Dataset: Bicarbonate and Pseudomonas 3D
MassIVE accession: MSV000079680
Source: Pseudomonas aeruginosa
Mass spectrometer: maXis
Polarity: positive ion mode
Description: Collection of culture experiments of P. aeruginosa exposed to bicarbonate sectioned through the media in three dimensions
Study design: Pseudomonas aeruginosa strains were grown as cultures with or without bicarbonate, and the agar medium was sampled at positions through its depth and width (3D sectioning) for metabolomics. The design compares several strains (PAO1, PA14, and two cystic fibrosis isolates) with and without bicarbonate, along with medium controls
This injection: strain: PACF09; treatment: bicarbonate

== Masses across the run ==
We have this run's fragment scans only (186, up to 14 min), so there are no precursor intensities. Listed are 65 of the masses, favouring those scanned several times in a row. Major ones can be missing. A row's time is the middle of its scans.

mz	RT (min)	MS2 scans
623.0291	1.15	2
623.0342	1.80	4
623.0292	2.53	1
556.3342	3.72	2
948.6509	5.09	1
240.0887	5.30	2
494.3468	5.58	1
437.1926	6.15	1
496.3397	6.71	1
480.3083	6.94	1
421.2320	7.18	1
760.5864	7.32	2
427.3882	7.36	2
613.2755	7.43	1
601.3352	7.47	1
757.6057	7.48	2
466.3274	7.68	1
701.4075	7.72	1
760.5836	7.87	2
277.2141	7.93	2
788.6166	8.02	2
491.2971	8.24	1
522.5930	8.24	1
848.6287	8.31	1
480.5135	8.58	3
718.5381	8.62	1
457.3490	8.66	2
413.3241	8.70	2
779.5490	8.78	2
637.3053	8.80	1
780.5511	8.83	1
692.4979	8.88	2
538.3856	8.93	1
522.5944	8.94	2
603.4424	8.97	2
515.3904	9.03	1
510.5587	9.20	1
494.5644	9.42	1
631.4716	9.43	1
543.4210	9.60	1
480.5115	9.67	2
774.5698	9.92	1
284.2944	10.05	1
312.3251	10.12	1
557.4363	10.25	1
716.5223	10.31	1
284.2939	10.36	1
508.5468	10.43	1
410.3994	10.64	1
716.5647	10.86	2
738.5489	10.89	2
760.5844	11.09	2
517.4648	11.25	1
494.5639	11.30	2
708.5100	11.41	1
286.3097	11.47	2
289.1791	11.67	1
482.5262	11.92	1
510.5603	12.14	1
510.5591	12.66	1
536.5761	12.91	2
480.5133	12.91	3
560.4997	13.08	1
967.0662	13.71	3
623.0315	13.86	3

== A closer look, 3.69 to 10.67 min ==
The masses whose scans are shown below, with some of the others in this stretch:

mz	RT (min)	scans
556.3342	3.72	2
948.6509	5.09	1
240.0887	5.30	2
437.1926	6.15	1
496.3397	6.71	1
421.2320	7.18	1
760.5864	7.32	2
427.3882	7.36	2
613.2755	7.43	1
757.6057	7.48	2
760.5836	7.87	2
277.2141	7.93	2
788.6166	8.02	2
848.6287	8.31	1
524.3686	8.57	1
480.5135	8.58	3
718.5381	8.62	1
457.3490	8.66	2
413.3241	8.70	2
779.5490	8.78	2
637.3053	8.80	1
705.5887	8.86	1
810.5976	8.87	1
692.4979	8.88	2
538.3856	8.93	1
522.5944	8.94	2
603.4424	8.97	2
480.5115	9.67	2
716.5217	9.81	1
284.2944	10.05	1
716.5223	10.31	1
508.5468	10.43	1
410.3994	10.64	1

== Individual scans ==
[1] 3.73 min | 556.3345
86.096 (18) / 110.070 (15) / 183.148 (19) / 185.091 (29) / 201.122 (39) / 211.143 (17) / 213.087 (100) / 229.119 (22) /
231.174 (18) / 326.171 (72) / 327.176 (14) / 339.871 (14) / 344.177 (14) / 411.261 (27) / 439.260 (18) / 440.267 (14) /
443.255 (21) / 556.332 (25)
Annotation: Ion formula probably C26H46N5O8+. A better scan would help confirm this. (p = 0.67).
Assigned peaks: m/z 86.096 C5H12N+; m/z 110.070 C5H8N3+; m/z 183.148 C10H19N2O+; m/z 185.091 C8H13N2O3+; m/z 201.122 C9H17N2O3+; m/z 211.143 C11H19N2O2+; m/z 213.087 C9H13N2O4+; m/z 229.119 C10H17N2O4+; m/z 231.174 C16H23O+; m/z 326.171 C15H24N3O5+; m/z 344.177 C10H26N5O8+; m/z 443.255 C25H35N2O5+; m/z 556.332 precursor

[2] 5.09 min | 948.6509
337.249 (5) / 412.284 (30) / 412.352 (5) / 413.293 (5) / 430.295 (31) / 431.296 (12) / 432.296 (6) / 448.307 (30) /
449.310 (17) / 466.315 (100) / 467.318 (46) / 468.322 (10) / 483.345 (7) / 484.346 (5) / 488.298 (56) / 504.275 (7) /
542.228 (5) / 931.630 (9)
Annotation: Composition C52H90N3O12+; not identified further. This ion alone may not settle the call. (p = 0.91).
Assigned peaks: m/z 337.249 C19H33N2O3+; m/z 412.284 C26H38NO3+; m/z 412.352 C23H46N3O3+; m/z 413.293 C29H37N2+; m/z 430.295 C26H40NO4+; m/z 432.296 C22H42NO7+; m/z 448.307 C26H42NO5+; m/z 449.310 C23H45O8+; m/z 466.315 C26H44NO6+; m/z 484.346 C23H50NO9+; m/z 931.630 C52H87N2O12+ (NH3 lost)

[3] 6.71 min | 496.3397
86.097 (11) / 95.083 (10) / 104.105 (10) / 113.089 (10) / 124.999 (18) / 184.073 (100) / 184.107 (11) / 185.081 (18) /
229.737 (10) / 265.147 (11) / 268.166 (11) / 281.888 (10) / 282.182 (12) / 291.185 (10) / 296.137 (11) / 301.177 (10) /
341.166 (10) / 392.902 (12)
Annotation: Composition C24H51NO7P+; not identified further. (p = 0.91).
Assigned peaks: m/z 86.097 C5H12N+; m/z 124.999 C2H6O4P+; m/z 184.073 C5H15NO4P+; m/z 185.081 C9H13O4+; m/z 268.166 C11H27NO4P+; m/z 282.182 C12H29NO4P+; m/z 301.177 C12H30O6P+

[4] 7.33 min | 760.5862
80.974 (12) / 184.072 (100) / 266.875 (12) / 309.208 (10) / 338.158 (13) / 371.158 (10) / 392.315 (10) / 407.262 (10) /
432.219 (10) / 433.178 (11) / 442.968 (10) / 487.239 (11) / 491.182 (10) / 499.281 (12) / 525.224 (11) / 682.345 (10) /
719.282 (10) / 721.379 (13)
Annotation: Lipid: PC 34:1 (C42H82NO8P, [M+H]+).
Assigned peaks: m/z 80.974 H2O3P+; m/z 184.072 C5H15NO4P+; m/z 309.208 C21H27NO+•; m/z 392.315 C24H42NO3+

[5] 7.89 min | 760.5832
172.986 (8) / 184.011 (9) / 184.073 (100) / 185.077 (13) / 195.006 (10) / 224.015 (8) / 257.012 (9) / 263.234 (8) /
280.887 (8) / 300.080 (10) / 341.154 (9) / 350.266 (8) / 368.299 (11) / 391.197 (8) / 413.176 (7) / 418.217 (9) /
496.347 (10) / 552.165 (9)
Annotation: Lipid: PC 34:1 (C42H82NO8P, [M+H]+). Sum composition; the individual chains are not resolved.
Assigned peaks: m/z 184.073 C5H15NO4P+; m/z 195.006 C5H8O6P+

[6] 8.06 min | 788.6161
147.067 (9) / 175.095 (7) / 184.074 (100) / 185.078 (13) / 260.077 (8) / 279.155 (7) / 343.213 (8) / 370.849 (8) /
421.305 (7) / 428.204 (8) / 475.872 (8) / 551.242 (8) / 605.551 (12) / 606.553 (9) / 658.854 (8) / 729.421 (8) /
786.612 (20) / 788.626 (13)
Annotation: PC 36:1, C44H86NO8P, [M+H]+; phosphatidylcholine by its class-specific fragments. Sum composition; the individual chains are not resolved.
Assigned peaks: m/z 184.074 C5H15NO4P+; m/z 421.305 C22H46O5P+; m/z 605.551 C39H73O4+; m/z 606.553 C35H77NO4P+

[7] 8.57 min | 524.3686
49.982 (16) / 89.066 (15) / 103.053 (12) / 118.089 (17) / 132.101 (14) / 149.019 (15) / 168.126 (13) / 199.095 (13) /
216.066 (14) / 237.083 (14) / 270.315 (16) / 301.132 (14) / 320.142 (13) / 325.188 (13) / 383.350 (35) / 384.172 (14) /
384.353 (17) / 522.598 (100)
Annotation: lysophosphatidylethanolamine; LPE 21:0; C26H54NO7P; [M+H]+. Branching and the place of the chain on the backbone are not determined.
Assigned peaks: m/z 132.101 C6H14NO2+; m/z 199.095 C10H15O4+; m/z 270.315 C18H40N+; m/z 383.350 C24H47O3+

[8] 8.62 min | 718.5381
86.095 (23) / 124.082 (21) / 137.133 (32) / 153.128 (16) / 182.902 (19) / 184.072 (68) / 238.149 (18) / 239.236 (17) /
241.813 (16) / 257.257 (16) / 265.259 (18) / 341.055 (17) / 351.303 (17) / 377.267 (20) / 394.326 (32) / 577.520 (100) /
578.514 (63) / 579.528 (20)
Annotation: Composition C39H77NO8P+; not identified further. (p = 0.97). Likely class: Glycerophospholipids.
Assigned peaks: m/z 86.095 C5H12N+; m/z 137.133 C10H17+; m/z 153.128 C10H17O+; m/z 184.072 C5H15NO4P+; m/z 239.236 C16H31O+; m/z 377.267 C23H37O4+; m/z 577.520 C37H69O4+; m/z 578.514 C36H68NO4+

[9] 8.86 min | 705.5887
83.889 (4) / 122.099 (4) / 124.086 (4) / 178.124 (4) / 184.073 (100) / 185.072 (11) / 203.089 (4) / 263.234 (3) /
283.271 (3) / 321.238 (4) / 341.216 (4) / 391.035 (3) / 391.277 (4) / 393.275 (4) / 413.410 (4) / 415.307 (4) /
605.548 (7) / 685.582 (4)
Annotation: sphingomyelin; SM 34:0;O2; C39H81N2O6P; [M+H]+.
Assigned peaks: m/z 184.073 C5H15NO4P+

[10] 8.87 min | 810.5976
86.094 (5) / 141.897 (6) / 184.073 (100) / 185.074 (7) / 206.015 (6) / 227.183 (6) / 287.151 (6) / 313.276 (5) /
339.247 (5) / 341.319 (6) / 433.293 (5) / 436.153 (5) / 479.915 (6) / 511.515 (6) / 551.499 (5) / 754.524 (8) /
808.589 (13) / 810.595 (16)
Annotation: [M+H]+ of PC 38:4, C46H84NO8P (rule-based lipid annotation).
Assigned peaks: m/z 184.073 C5H15NO4P+; m/z 341.319 C25H41+; m/z 433.293 C26H41O5+; m/z 551.499 C35H67O4+

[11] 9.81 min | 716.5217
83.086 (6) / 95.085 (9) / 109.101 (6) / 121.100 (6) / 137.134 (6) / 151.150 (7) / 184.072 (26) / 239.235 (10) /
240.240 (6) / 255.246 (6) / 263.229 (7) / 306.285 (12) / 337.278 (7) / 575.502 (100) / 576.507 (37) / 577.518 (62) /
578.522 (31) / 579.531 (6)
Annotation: Composition C39H75NO8P+; not identified further. (p = 0.99). Likely class: Glycerophospholipids.
Assigned peaks: m/z 83.086 C6H11+; m/z 95.085 C7H11+; m/z 109.101 C8H13+; m/z 184.072 C5H15NO4P+; m/z 239.235 C16H31O+; m/z 575.502 C37H67O4+; m/z 577.518 C37H69O4+; m/z 579.531 C37H71O4+

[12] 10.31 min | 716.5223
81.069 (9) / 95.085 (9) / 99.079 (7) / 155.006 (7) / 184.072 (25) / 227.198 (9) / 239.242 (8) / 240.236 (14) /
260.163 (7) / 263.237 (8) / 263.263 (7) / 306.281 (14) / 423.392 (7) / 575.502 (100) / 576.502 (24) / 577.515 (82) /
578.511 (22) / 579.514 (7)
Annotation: Composition C39H75NO8P+; not identified further. (p = 0.99). Likely class: Glycerophospholipids.
Assigned peaks: m/z 81.069 C6H9+; m/z 95.085 C7H11+; m/z 99.079 C6H11O+; m/z 184.072 C5H15NO4P+; m/z 260.163 C16H22NO2+; m/z 263.237 C18H31O+; m/z 306.281 C20H36NO+; m/z 575.502 C37H67O4+; m/z 577.515 C37H69O4+; m/z 578.511 C36H68NO4+

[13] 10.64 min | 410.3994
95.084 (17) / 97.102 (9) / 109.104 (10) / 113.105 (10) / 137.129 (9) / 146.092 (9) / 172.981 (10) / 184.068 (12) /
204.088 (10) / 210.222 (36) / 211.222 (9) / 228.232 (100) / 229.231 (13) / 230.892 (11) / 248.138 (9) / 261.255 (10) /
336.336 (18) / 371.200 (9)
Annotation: Composition C26H52NO2+; not identified further. (p = 0.92).
Assigned peaks: m/z 97.102 C7H13+; m/z 210.222 C14H28N+; m/z 228.232 C14H30NO+

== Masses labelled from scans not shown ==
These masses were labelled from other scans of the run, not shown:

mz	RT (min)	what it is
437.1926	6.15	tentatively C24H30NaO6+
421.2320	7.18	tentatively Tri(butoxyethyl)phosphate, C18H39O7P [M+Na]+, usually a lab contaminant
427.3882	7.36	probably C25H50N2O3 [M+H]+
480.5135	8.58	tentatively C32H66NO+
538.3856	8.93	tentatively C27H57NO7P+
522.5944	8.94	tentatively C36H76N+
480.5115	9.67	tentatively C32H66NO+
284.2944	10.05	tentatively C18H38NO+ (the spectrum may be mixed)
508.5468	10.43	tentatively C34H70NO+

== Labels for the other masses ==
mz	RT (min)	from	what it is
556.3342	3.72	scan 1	tentatively C26H46N5O8+
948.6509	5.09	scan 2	probably C52H90N3O12+
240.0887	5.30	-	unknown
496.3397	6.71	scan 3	C24H51NO7P+
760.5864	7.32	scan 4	PC 34:1, C42H82NO8P [M+H]+
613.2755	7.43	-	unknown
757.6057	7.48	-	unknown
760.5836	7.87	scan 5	PC 34:1, C42H82NO8P [M+H]+
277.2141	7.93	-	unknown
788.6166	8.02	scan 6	PC 36:1, C44H86NO8P [M+H]+
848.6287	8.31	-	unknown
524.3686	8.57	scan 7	LPE 21:0, C26H54NO7P [M+H]+
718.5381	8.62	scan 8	C39H77NO8P+
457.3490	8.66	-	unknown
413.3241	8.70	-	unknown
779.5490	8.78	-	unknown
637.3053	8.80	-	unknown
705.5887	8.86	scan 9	SM 34:0;O2, C39H81N2O6P [M+H]+
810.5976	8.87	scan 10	PC 38:4, C46H84NO8P [M+H]+
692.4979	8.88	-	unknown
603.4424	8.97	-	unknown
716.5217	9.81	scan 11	C39H75NO8P+
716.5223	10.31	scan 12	C39H75NO8P+
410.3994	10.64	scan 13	C26H52NO2+